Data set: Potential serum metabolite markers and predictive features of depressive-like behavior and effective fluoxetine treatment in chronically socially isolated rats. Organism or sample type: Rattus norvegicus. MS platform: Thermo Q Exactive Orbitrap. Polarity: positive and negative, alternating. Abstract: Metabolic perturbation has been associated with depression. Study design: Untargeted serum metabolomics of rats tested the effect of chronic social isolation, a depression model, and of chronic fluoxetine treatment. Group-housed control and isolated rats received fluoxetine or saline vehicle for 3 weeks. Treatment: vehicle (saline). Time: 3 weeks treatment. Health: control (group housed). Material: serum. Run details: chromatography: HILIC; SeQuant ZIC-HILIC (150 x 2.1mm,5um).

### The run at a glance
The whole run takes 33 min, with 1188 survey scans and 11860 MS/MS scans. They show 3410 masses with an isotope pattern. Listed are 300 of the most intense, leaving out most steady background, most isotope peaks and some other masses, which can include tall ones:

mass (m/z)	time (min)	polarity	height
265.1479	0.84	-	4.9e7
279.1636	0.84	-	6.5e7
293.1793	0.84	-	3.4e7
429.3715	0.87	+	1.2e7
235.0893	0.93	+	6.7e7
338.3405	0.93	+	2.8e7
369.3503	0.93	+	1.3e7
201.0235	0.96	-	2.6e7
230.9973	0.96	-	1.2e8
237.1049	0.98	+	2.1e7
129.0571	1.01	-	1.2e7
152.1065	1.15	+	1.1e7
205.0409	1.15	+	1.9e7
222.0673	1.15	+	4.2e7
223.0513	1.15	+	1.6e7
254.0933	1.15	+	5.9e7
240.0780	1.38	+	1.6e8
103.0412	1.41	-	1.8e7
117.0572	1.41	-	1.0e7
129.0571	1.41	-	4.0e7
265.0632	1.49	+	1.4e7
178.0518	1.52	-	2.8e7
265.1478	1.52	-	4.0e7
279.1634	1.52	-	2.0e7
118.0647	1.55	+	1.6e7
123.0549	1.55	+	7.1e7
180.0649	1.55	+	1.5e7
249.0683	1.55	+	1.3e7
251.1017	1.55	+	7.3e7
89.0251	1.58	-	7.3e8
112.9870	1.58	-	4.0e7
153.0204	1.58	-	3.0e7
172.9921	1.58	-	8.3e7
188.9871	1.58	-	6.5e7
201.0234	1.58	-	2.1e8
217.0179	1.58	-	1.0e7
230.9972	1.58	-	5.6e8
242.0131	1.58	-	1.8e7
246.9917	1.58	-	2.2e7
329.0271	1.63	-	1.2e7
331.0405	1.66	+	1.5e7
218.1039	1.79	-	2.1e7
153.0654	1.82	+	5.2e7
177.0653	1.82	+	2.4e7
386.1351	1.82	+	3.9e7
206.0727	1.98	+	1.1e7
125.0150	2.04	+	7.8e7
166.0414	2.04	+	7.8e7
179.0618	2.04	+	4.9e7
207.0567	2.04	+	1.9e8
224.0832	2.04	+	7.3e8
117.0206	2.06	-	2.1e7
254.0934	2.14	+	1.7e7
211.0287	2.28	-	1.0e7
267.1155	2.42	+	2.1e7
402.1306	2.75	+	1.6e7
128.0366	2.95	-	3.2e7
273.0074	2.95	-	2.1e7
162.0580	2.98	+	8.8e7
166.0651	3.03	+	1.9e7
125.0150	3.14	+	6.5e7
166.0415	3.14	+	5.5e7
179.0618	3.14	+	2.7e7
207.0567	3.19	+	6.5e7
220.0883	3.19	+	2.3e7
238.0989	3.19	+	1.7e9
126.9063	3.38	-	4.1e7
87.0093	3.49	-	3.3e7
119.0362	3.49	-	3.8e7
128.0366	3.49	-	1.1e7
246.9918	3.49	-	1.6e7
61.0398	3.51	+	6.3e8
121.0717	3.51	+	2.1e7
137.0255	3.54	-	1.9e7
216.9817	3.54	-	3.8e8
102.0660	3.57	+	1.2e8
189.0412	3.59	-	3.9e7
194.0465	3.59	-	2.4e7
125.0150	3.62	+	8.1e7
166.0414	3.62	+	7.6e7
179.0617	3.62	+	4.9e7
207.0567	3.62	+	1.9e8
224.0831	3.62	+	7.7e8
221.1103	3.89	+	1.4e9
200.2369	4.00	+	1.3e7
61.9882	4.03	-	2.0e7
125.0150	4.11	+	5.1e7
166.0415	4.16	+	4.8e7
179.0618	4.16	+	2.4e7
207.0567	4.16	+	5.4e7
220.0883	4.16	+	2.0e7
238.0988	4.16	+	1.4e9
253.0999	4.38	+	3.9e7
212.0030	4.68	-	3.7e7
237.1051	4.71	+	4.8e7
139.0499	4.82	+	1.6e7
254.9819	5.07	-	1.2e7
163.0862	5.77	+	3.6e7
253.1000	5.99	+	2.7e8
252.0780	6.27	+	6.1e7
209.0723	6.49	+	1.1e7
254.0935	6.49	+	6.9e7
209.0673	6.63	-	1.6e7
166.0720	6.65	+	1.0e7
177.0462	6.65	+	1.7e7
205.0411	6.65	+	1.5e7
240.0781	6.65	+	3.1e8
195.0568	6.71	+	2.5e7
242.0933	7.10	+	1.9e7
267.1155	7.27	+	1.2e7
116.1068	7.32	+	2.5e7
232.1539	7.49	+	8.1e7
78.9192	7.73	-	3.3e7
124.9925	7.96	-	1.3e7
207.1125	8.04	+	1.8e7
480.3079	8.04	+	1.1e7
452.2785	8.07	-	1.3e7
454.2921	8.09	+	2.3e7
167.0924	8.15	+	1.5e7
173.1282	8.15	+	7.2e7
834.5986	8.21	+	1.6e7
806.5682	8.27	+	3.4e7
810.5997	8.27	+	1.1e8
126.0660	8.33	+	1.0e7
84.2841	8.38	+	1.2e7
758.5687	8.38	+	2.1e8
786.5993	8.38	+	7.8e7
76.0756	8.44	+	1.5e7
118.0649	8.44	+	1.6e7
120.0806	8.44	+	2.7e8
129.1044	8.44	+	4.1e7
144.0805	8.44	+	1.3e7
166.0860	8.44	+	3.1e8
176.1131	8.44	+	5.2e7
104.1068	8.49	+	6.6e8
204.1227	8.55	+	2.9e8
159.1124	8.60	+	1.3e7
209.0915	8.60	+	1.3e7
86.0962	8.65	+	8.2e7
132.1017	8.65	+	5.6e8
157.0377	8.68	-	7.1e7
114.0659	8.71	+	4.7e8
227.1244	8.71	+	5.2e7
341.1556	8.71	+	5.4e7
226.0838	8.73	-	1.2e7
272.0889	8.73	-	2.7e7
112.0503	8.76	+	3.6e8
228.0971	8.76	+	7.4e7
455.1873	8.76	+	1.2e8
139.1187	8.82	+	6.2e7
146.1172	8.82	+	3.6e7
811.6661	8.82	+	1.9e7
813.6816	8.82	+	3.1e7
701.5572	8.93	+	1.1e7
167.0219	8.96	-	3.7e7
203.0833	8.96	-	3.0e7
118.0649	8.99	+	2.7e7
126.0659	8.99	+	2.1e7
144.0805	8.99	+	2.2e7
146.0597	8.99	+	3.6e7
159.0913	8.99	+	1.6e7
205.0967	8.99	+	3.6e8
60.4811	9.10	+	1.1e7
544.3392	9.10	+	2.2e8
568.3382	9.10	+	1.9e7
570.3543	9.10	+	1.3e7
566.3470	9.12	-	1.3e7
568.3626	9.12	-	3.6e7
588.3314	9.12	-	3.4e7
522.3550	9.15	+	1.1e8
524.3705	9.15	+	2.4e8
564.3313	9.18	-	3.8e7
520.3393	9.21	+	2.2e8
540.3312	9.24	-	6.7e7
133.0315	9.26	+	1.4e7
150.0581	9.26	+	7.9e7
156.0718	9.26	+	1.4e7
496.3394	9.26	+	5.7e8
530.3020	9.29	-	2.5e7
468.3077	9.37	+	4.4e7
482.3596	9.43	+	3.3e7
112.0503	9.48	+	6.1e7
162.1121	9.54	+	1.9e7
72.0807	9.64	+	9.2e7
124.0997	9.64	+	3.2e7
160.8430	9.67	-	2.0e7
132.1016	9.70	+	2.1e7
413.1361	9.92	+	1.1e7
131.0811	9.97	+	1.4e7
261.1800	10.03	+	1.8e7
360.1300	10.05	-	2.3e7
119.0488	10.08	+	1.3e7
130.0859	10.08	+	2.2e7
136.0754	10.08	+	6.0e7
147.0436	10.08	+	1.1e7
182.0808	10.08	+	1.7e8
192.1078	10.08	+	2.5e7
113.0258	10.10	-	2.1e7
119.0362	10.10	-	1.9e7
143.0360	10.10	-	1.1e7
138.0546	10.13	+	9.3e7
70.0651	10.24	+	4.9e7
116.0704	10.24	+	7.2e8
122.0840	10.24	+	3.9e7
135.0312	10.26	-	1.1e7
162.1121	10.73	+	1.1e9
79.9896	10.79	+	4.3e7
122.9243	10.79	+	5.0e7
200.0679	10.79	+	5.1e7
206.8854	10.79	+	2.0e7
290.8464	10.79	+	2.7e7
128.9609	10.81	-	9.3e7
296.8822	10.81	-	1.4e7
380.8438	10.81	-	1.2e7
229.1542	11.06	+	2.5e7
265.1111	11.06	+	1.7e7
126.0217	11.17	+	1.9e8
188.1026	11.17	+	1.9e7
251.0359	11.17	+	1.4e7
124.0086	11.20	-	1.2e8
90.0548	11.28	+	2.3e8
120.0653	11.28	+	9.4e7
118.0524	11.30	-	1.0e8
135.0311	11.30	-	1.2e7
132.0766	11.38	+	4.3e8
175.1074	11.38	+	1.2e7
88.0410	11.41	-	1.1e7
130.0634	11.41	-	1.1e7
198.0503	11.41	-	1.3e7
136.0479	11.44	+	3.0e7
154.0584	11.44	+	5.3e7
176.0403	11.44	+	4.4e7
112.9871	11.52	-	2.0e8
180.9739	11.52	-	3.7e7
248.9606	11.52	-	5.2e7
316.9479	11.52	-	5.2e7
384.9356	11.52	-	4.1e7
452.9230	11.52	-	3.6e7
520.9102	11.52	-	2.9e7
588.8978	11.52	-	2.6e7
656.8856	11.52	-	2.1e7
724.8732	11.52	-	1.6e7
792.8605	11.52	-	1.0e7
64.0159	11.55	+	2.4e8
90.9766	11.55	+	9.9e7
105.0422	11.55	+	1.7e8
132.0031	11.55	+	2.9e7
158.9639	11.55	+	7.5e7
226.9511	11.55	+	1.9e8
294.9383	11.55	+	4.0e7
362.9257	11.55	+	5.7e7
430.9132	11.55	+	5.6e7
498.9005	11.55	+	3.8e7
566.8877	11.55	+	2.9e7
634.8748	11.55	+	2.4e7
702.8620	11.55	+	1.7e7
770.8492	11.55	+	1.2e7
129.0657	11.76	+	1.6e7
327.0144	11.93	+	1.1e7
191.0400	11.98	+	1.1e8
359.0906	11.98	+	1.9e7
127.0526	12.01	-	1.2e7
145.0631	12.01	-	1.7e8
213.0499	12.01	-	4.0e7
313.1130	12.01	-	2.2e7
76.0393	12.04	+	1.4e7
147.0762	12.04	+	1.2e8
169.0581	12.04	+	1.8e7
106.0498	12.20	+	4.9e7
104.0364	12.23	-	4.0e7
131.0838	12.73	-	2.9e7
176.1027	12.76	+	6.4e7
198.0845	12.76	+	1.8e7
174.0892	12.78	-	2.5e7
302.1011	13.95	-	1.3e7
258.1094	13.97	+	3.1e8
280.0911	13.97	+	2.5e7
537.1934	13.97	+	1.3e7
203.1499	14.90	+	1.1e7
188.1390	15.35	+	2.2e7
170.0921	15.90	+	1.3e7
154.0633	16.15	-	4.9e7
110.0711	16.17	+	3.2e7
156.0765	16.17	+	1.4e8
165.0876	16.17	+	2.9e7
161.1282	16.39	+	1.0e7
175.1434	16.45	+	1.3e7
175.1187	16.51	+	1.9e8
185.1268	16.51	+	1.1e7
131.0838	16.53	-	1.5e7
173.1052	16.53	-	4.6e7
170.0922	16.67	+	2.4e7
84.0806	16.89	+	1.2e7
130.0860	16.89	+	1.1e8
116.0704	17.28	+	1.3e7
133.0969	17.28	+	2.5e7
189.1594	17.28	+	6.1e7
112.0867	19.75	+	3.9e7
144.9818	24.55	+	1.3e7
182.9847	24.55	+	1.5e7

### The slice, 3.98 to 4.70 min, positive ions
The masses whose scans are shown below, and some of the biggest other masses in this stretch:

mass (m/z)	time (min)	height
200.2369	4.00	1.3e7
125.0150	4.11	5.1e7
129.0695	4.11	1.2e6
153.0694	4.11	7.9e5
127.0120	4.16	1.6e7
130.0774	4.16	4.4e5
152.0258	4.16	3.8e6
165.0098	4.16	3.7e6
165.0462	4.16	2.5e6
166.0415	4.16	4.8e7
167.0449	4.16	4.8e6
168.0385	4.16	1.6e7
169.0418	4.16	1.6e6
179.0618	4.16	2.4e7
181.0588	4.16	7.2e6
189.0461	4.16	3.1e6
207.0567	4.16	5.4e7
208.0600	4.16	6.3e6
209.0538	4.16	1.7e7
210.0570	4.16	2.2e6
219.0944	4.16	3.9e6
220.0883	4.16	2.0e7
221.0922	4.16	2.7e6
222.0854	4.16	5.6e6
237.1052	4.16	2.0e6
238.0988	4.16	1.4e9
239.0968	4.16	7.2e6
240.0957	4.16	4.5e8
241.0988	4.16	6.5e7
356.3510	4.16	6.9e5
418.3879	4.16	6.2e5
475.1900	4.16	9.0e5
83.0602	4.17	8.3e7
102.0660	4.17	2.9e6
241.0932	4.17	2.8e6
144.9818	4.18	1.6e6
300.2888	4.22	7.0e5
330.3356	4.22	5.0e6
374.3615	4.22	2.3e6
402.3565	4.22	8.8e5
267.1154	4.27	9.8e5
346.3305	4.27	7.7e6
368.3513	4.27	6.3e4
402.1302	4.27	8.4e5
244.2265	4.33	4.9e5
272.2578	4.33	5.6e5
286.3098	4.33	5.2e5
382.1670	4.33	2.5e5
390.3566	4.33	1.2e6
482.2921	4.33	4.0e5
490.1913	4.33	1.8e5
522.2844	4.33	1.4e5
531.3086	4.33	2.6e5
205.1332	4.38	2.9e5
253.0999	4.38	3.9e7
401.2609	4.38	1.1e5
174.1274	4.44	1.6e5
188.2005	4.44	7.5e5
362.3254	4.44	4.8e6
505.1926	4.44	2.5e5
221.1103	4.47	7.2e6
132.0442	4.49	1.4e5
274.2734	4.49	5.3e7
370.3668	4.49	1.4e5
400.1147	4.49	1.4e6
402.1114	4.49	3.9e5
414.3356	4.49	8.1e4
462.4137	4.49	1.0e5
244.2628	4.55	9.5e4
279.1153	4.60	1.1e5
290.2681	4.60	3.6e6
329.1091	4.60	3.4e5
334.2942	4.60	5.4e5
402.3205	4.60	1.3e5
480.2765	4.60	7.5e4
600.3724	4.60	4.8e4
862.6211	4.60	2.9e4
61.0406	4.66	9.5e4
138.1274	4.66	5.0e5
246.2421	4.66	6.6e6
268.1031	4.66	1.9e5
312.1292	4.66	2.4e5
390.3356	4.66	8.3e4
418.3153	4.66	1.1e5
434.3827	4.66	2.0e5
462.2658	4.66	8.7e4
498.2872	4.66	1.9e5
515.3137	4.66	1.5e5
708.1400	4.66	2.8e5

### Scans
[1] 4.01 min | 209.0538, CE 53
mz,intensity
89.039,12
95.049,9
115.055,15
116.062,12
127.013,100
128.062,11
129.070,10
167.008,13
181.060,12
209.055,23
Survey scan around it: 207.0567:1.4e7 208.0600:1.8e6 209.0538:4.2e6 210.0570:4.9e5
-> Composition C12H12ClO+; not identified further. The selected precursor is its M+2 isotope peak.

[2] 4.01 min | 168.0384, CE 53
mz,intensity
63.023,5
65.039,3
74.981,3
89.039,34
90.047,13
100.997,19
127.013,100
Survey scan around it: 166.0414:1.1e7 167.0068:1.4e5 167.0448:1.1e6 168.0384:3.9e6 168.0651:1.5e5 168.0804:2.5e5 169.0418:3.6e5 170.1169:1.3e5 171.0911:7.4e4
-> Composition C9H9ClN+; not identified further. The selected precursor is its M+2 isotope peak.

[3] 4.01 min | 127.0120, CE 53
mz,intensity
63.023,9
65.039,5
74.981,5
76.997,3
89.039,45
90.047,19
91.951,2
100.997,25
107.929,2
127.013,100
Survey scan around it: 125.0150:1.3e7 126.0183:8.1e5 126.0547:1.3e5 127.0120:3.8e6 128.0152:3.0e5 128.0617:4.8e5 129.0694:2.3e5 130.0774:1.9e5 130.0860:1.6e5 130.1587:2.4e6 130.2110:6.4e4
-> Composition C7H6Cl+; not identified further. The selected precursor is its M+2 isotope peak.

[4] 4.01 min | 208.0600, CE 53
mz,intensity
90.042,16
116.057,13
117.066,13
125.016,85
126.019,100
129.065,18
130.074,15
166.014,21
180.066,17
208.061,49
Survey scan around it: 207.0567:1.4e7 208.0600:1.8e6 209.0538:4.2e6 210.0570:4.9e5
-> Composition C12H12ClO+; not identified further. The selected precursor is its M+1 isotope peak.

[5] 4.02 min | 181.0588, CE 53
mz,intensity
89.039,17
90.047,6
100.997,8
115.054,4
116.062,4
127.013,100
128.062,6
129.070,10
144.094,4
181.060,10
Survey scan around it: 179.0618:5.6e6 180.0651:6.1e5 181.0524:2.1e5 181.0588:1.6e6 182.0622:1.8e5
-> Composition C11H12Cl+; not identified further. The selected precursor is its M+2 isotope peak.

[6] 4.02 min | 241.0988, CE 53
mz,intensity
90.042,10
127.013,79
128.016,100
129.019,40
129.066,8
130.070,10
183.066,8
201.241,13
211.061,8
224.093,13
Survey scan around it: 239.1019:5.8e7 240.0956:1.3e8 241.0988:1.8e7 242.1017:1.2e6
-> Ion formula probably C11H15N2O4+. The selected precursor is its M+2 isotope peak.

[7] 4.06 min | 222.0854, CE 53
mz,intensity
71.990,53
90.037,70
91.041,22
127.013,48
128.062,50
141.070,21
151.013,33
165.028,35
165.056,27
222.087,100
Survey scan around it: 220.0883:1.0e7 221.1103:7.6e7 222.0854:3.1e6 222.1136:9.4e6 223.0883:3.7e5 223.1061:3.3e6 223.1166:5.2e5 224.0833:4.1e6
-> Composition C13H15ClN+; not identified further. The selected precursor is its M+2 isotope peak. The spectrum may be mixed.

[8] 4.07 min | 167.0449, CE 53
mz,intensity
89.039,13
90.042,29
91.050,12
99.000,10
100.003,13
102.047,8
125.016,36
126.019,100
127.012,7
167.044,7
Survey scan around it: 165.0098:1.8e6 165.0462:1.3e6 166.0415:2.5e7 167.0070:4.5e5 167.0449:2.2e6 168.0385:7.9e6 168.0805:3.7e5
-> Composition C9H9ClN+; not identified further. The selected precursor is its M+1 isotope peak.

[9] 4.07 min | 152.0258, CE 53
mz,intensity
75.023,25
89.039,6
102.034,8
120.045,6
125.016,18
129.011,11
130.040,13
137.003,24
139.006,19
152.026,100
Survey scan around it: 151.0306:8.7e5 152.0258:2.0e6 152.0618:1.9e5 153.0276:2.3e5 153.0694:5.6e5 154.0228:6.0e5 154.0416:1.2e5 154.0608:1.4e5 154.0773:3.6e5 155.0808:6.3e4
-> Neutral losses: HCN to 125.016.

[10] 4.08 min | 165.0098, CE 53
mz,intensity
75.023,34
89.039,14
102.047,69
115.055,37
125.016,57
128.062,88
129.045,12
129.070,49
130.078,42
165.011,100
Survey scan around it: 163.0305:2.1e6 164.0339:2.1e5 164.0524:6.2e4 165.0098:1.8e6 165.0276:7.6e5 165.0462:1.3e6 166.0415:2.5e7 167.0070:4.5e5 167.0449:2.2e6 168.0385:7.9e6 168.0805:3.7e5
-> Composition C9H6ClO+; not identified further. Possibly formed in the source. The spectrum may be mixed.

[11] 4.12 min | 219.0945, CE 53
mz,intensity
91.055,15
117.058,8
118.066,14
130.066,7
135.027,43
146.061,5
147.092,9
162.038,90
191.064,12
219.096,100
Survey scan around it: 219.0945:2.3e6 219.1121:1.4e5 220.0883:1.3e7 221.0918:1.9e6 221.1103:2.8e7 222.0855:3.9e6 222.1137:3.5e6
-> Likely formula C12H14N2S ([M+H]+, ion C12H15N2S+).
Annotated peaks: m/z 91.055 C7H7+; m/z 118.066 C8H8N+; m/z 130.066 C9H8N+ (C3H7NS lost); m/z 135.027 C8H7S+ (C4H8N2 lost); m/z 147.092 C9H11N2+ (C3H4S lost); m/z 162.038 C9H8NS+ (C3H7N lost); m/z 191.064 C10H11N2S+ (C2H4 lost); m/z 219.096 C12H15N2S+ precursor

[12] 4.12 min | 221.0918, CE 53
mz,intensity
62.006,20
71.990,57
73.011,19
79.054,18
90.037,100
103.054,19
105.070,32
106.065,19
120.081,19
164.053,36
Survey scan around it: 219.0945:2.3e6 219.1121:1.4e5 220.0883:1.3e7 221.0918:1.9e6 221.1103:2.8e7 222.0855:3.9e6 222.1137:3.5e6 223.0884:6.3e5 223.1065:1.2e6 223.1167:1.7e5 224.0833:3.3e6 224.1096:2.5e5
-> Ion formula probably C13H15ClN+. The selected precursor is its M+1 isotope peak. The spectrum may be mixed.

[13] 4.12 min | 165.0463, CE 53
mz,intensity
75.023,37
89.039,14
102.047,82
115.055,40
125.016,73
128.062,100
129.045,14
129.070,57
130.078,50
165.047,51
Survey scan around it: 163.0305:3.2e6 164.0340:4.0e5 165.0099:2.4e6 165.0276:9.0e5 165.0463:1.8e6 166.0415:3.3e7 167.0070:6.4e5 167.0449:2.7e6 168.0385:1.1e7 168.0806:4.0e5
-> Composition C10H10Cl+; not identified further. The spectrum may be mixed.
Annotated peaks: m/z 89.039 C7H5+ (C3H5Cl lost); m/z 102.047 C8H6+•; m/z 115.055 C9H7+ (CH3Cl lost); m/z 125.016 C7H6Cl+ (C3H4 lost); m/z 129.070 C10H9+ (HCl lost); m/z 130.078 C10H10+•; m/z 165.047 C10H10Cl+ precursor
Chance of each structure for C10H11ClO [M+H-H2O]+: 1-(4-chlorophenyl)cyclobutan-1-ol, OC1(c2ccc(Cl)cc2)CCC1 (0.15); 1-(2-chlorophenyl)cyclobutan-1-ol, OC1(c2ccccc2Cl)CCC1 (0.05); not listed (0.80)

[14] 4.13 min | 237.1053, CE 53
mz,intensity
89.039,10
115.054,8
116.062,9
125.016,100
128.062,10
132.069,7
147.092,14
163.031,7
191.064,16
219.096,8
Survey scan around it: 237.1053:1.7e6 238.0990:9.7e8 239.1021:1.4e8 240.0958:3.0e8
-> Neutral losses: C2H6O to 191.064.

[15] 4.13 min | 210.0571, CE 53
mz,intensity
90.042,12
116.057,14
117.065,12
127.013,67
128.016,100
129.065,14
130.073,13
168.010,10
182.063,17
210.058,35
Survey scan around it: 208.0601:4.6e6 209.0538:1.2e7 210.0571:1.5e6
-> Probably not a sample metabolite as such: iron adduct ion, FeC9H16NO+.

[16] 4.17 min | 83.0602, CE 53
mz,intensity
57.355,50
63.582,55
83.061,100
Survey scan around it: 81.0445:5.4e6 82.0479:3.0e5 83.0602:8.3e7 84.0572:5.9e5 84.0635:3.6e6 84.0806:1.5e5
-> Composition C4H7N2+; not identified further. This scan alone may not settle the call. Much of the strong signal is not assigned to this ion.

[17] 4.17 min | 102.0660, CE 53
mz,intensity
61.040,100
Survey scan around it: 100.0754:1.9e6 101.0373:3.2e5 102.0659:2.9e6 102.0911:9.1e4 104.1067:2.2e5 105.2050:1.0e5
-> Composition C3H8N3O+; not identified further.

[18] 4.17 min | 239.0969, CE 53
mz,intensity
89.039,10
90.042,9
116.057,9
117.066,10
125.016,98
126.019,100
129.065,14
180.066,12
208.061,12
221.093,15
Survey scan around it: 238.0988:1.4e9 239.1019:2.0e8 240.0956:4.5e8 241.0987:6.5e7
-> Not annotated. The spectrum may be mixed.

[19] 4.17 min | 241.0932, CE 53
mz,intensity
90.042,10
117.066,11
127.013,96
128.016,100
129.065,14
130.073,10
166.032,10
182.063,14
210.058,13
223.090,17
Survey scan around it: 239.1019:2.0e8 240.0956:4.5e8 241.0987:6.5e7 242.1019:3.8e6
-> No confident match or formula. The spectrum may be mixed.

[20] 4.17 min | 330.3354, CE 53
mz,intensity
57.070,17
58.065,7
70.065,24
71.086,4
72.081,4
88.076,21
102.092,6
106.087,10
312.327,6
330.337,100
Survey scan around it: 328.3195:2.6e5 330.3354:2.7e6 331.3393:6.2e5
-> Composition C20H44NO2+; not identified further.
Annotated peaks: m/z 57.070 C4H9+; m/z 71.086 C5H11+; m/z 312.327 C20H42NO+ (H2O lost); m/z 330.337 C20H44NO2+ precursor

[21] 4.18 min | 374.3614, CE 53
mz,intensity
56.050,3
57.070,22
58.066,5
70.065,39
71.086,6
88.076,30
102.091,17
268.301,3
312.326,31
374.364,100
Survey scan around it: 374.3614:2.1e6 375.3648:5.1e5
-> Tentatively 2-[hexadecyl-[2-(2-hydroxyethoxy)ethyl]amino]ethanol, CCCCCCCCCCCCCCCCN(CCO)CCOCCO or a related isomer (C22H47NO3, [M+H]+).
Annotated peaks: m/z 56.050 C3H6N+; m/z 57.070 C4H9+; m/z 58.066 C3H8N+; m/z 70.065 C4H8N+; m/z 71.086 C5H11+; m/z 88.076 C4H10NO+; m/z 102.091 C5H12NO+; m/z 268.301 C18H38N+; m/z 312.326 C20H42NO+ (C2H6O2 lost); m/z 374.364 C22H48NO3+ precursor

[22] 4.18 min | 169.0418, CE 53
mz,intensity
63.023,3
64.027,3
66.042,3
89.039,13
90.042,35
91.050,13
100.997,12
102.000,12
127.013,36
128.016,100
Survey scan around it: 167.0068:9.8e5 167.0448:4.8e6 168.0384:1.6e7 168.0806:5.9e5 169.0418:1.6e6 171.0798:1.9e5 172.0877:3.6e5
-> Ion formula probably C9H10ClO+. Another ion of the same compound would help confirm this. Much of the strong signal is not assigned to this ion.

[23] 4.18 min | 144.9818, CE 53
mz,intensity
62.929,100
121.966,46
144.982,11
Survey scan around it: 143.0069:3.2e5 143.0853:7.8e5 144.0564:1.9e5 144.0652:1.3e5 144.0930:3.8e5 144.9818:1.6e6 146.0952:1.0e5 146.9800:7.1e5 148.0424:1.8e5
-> Reads as inorganic or metal-containing ion.

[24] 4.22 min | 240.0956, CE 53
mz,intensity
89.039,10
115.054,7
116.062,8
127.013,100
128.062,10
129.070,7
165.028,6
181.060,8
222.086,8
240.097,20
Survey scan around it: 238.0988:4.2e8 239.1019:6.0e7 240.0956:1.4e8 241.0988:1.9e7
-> Composition C13H17ClNO+; not identified further. The selected precursor is its M+2 isotope peak.

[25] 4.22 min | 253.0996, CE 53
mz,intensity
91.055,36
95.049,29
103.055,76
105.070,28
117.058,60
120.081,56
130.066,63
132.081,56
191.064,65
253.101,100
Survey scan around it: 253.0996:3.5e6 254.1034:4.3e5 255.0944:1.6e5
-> Likely formula C12H16N2O2S ([M+H]+, ion C12H17N2O2S+).
Annotated peaks: m/z 91.055 C7H7+; m/z 95.049 C6H7O+; m/z 103.055 C8H7+; m/z 105.070 C8H9+; m/z 117.058 C8H7N+•; m/z 120.081 C8H10N+; m/z 130.066 C9H8N+; m/z 132.081 C9H10N+; m/z 191.064 C10H11N2S+ (C2H6O2 lost); m/z 253.101 C12H17N2O2S+ precursor

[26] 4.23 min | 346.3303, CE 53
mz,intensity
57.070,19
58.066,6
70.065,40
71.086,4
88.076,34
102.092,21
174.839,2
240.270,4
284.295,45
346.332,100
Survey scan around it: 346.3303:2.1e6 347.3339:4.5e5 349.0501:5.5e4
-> Composition C20H44NO3+; not identified further.
Annotated peaks: m/z 57.070 C4H9+; m/z 58.066 C3H8N+; m/z 70.065 C4H8N+; m/z 71.086 C5H11+; m/z 88.076 C4H10NO+; m/z 102.092 C5H12NO+; m/z 240.270 C16H34N+; m/z 284.295 C18H38NO+ (C2H6O2 lost); m/z 346.332 C20H44NO3+ precursor

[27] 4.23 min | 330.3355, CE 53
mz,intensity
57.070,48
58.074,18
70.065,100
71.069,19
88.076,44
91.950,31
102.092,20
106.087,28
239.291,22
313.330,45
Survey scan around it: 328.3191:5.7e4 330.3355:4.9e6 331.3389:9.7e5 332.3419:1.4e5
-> Composition C20H44NO2+; not identified further. This scan alone may not settle the call.
Annotated peaks: m/z 57.070 C4H9+; m/z 70.065 C4H8N+; m/z 88.076 C4H10NO+; m/z 102.092 C5H12NO+; m/z 106.087 C4H12NO2+
Chance of each structure: 2-[hexadecyl(2-hydroxyethyl)amino]ethanol, CCCCCCCCCCCCCCCCN(CCO)CCO as [M+H]+ (0.48); eicosanoate, CCCCCCCCCCCCCCCCCCCC(=O)O as [M+NH4]+ (0.04); not listed (0.48)

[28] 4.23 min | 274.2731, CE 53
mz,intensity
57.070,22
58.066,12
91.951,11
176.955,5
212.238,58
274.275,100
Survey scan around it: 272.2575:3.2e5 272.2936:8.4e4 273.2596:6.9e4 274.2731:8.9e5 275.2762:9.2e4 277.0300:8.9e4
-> Likely formula C16H35NO2 ([M+H]+, ion C16H36NO2+).
Annotated peaks: m/z 57.070 C4H9+; m/z 58.066 C3H8N+; m/z 212.238 C14H30N+ (C2H6O2 lost); m/z 274.275 C16H36NO2+ precursor
Chance of each structure for C16H35NO2 [M+H]+: 2-[2-(dodecylamino)ethoxy]ethanol, CCCCCCCCCCCCNCCOCCO (0.12); not listed (0.88)

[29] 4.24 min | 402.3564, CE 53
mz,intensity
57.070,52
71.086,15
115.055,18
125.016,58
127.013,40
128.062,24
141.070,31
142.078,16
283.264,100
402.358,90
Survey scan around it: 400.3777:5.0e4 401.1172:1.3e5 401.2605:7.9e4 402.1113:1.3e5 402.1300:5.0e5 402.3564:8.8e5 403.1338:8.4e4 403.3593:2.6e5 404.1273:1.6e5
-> Composition C23H48NO4+; not identified further. This scan alone may not settle the call.
Annotated peaks: m/z 57.070 C4H9+; m/z 71.086 C5H11+; m/z 115.055 C9H7+; m/z 283.264 C18H35O2+; m/z 402.358 C23H48NO4+ precursor
Chance of each structure for C23H48NO4 [M]+: 2-hexadecanoyloxyethyl-bis(2-hydroxyethyl)-methylazanium, CCCCCCCCCCCCCCCC(=O)OCC[N+](C)(CCO)CCO (0.33); not listed (0.67)

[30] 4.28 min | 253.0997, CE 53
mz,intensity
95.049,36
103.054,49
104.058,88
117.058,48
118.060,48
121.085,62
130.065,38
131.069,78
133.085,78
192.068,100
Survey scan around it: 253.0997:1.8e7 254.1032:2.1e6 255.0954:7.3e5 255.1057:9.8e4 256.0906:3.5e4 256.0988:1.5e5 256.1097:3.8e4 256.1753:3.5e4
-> Likely formula C12H16N2O2S ([M+H]+, ion C12H17N2O2S+). This scan alone may not settle the call.
Annotated peaks: m/z 95.049 C6H7O+; m/z 103.054 C8H7+; m/z 117.058 C8H7N+•; m/z 130.065 C9H8N+

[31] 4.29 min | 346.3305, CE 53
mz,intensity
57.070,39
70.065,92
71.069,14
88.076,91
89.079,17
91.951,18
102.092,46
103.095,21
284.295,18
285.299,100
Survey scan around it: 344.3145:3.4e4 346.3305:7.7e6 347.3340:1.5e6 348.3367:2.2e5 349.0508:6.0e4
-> Composition C20H44NO3+; not identified further.
Annotated peaks: m/z 57.070 C4H9+; m/z 284.295 C18H38NO+ (C2H6O2 lost)

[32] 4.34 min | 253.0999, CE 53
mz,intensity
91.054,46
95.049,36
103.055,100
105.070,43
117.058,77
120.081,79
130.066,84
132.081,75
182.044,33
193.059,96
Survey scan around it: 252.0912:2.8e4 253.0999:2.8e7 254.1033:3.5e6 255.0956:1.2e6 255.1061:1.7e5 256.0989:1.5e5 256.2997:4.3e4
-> Likely formula C12H16N2O2S ([M+H]+, ion C12H17N2O2S+). This scan alone may not settle the call.
Annotated peaks: m/z 91.054 C7H7+; m/z 95.049 C6H7O+; m/z 103.055 C8H7+; m/z 105.070 C8H9+; m/z 117.058 C8H7N+•; m/z 120.081 C8H10N+; m/z 130.066 C9H8N+; m/z 132.081 C9H10N+

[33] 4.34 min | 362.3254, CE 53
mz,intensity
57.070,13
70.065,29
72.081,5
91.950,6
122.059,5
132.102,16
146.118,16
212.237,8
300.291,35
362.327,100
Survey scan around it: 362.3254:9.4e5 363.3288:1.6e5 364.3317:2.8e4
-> Composition C20H44NO4+; not identified further. Likely class: Organonitrogen compounds.
Annotated peaks: m/z 57.070 C4H9+; m/z 70.065 C4H8N+; m/z 72.081 C4H10N+; m/z 132.102 C6H14NO2+; m/z 146.118 C7H16NO2+; m/z 212.237 C14H30N+; m/z 300.291 C18H38NO2+ (C2H6O2 lost); m/z 362.327 C20H44NO4+ precursor

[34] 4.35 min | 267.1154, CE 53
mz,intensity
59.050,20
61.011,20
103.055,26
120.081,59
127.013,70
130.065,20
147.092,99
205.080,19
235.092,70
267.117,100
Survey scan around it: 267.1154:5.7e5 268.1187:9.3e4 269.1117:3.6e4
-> Likely formula C13H18N2O2S ([M+H]+, ion C13H19N2O2S+). Likely class: Benzene and substituted derivatives.
Annotated peaks: m/z 59.050 C3H7O+; m/z 61.011 C2H5S+; m/z 103.055 C8H7+; m/z 120.081 C8H10N+; m/z 130.065 C9H8N+; m/z 147.092 C9H11N2+; m/z 205.080 C11H13N2S+ (C2H6O2 lost); m/z 267.117 C13H19N2O2S+ precursor

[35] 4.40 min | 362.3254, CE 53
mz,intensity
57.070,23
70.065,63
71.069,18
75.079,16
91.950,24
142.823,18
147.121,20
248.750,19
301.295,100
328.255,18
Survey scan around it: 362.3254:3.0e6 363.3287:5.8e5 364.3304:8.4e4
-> Composition C20H44NO4+; not identified further. This scan alone may not settle the call.

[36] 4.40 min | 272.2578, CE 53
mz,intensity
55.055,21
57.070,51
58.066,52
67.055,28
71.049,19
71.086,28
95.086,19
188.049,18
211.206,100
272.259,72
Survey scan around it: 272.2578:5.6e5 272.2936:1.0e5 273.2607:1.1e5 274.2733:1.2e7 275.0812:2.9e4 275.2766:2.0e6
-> Likely formula C16H33NO2 ([M+H]+, ion C16H34NO2+).
Annotated peaks: m/z 55.055 C4H7+; m/z 57.070 C4H9+; m/z 58.066 C3H8N+; m/z 67.055 C5H7+; m/z 71.049 C4H7O+; m/z 71.086 C5H11+; m/z 95.086 C7H11+; m/z 211.206 C14H27O+ (C2H7NO lost); m/z 272.259 C16H34NO2+ precursor

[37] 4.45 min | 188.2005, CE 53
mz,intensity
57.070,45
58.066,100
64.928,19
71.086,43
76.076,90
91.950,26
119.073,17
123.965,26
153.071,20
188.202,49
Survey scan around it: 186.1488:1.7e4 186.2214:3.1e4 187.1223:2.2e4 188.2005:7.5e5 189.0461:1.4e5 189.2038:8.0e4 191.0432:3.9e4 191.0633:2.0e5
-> Likely formula C11H25NO ([M+H]+, ion C11H26NO+). Likely class: Organonitrogen compounds.
Annotated peaks: m/z 57.070 C4H9+; m/z 58.066 C3H8N+; m/z 71.086 C5H11+; m/z 76.076 C3H10NO+; m/z 188.202 C11H26NO+ precursor

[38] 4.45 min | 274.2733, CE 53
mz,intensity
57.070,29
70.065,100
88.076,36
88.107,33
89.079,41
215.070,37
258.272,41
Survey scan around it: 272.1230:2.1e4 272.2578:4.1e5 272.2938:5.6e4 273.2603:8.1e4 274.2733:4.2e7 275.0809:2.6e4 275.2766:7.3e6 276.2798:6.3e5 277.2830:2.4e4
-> Likely formula C16H35NO2 ([M+H]+, ion C16H36NO2+).
Annotated peaks: m/z 57.070 C4H9+; m/z 70.065 C4H8N+; m/z 88.076 C4H10NO+
Chance of each structure: Lauryldiethanolamine, CCCCCCCCCCCCN(CCO)CCO as [M+H]+ (0.47); Palmitic acid, CCCCCCCCCCCCCCCC(=O)O as [M+NH4]+ (0.13); not listed (0.40)

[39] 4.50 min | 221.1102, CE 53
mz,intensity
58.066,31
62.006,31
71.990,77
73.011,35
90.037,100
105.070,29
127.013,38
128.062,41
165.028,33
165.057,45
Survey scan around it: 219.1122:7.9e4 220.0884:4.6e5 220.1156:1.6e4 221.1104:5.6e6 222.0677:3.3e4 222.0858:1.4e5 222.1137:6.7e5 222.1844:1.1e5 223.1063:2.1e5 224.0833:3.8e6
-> [M+H]+ of C12H16N2S, probably Xylazine, Cc1cccc(C)c1NC1=NCCCS1.
Annotated peaks: m/z 58.066 C3H8N+; m/z 62.006 CH4NS+; m/z 71.990 C2H2NS+; m/z 73.011 C3H5S+; m/z 90.037 C3H8NS+; m/z 105.070 C8H9+; m/z 128.062 C10H8+•
Chance of each structure for C12H16N2S [M+H]+: Xylazine, Cc1cccc(C)c1NC1=NCCCS1 (0.83); not listed (0.17)

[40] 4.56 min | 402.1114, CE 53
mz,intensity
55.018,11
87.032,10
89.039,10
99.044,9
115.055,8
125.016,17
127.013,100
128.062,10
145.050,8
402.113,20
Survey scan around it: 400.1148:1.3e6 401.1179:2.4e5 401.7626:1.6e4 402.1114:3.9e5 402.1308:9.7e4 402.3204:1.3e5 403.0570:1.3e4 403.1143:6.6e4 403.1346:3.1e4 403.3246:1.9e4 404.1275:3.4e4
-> Not annotated.

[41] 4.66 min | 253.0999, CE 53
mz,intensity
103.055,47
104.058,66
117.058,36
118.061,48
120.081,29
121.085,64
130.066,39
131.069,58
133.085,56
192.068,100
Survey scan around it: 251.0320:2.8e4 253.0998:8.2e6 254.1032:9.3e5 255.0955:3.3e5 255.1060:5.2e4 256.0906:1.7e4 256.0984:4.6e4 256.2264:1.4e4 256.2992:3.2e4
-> Composition C12H17N2O2S+; not identified further. This scan alone may not settle the call. Much of the strong signal is not assigned to this ion.

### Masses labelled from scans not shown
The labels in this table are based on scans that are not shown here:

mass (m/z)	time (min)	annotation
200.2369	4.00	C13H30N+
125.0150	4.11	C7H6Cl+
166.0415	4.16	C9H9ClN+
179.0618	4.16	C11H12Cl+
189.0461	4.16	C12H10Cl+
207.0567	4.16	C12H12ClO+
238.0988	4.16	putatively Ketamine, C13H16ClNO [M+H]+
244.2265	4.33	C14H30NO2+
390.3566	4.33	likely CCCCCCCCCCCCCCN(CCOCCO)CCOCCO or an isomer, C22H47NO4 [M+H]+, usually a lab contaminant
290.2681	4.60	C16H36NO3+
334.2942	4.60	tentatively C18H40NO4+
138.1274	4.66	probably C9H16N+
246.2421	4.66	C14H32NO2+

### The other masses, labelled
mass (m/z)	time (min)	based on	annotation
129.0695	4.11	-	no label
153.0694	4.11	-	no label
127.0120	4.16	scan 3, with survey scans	probably an isotope peak of 125.0150
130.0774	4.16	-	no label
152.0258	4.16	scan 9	no label
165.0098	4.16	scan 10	probably C9H6ClO+ (the spectrum may be mixed)
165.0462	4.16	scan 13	C10H10Cl+ (the spectrum may be mixed)
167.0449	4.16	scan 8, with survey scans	probably an isotope peak of 166.0415
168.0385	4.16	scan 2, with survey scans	probably an isotope peak of 166.0415
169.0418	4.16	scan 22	tentatively C9H10ClO+ (the spectrum may be mixed)
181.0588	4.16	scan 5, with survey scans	probably an isotope peak of 179.0618
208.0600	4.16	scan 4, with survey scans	probably an isotope peak of 207.0567
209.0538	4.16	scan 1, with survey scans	probably an isotope peak of 207.0567
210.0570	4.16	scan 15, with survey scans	probably an isotope peak of 207.0567
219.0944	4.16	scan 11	probably C12H14N2S [M+H]+
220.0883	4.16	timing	probably [M+H-H2O]+ of the molecule that gives 238.0988 (putatively Ketamine)
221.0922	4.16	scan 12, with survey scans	probably an isotope peak of 219.0944
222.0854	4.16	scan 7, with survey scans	probably an isotope peak of 220.0883
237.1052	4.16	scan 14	no label
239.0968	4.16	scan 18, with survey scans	probably an isotope peak of 238.0988
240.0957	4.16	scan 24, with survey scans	probably an isotope peak of 238.0988
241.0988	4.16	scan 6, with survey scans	probably an isotope peak of 238.0988
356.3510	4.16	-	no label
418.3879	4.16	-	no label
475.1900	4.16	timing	probably [2M+H]+ of the molecule that gives 238.0988 (putatively Ketamine)
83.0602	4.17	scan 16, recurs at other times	probably C4H7N2+ (the spectrum may be mixed) (perhaps background, or a peak's tail)
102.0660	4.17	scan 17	C3H8N3O+
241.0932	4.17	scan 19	no label
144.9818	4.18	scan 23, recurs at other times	probably an inorganic or metal-containing ion (perhaps background, or a peak's tail)
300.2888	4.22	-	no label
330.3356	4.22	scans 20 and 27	C20H44NO2+
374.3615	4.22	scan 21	tentatively 2-[hexadecyl-[2-(2-hydroxyethoxy)ethyl]amino]ethanol or an isomer, C22H47NO3 [M+H]+, usually a lab contaminant
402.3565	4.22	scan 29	probably C23H48NO4+
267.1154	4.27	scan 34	probably C13H18N2O2S [M+H]+
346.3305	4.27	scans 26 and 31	C20H44NO3+
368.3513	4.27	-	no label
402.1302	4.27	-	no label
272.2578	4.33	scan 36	probably C16H33NO2 [M+H]+
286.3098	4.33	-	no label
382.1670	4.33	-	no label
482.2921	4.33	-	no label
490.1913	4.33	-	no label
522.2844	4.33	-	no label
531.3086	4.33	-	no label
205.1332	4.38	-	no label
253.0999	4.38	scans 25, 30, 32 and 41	probably C12H16N2O2S [M+H]+
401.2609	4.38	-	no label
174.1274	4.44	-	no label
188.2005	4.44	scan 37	probably C11H25NO [M+H]+
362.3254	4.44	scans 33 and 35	C20H44NO4+
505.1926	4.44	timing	probably [2M+H]+ of the molecule that gives 253.0999 (C12H16N2O2S)
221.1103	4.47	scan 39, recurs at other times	likely Xylazine, C12H16N2S [M+H]+ (perhaps background, or a peak's tail)
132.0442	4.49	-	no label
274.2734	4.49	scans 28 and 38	probably C16H35NO2 [M+H]+
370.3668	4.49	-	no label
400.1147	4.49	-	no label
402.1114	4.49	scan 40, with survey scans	probably an isotope peak of 400.1147
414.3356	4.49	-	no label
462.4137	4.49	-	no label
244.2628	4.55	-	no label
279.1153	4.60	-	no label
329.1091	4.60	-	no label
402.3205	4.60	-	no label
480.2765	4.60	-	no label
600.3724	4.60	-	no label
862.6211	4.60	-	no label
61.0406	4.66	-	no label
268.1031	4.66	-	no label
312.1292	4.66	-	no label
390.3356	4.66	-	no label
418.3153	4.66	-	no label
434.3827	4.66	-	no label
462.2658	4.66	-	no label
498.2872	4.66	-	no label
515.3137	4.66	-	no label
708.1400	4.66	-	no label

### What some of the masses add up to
- At 4.16 min, 3 masses probably come from one molecule, putatively Ketamine (C13H16ClNO): 238.0988 [M+H]+, 220.0883 [M+H-H2O]+ and 475.1900 [2M+H]+.
- At 4.38 min, 2 masses probably come from one molecule, C12H16N2O2S: 253.0999 [M+H]+ and 505.1926 [2M+H]+.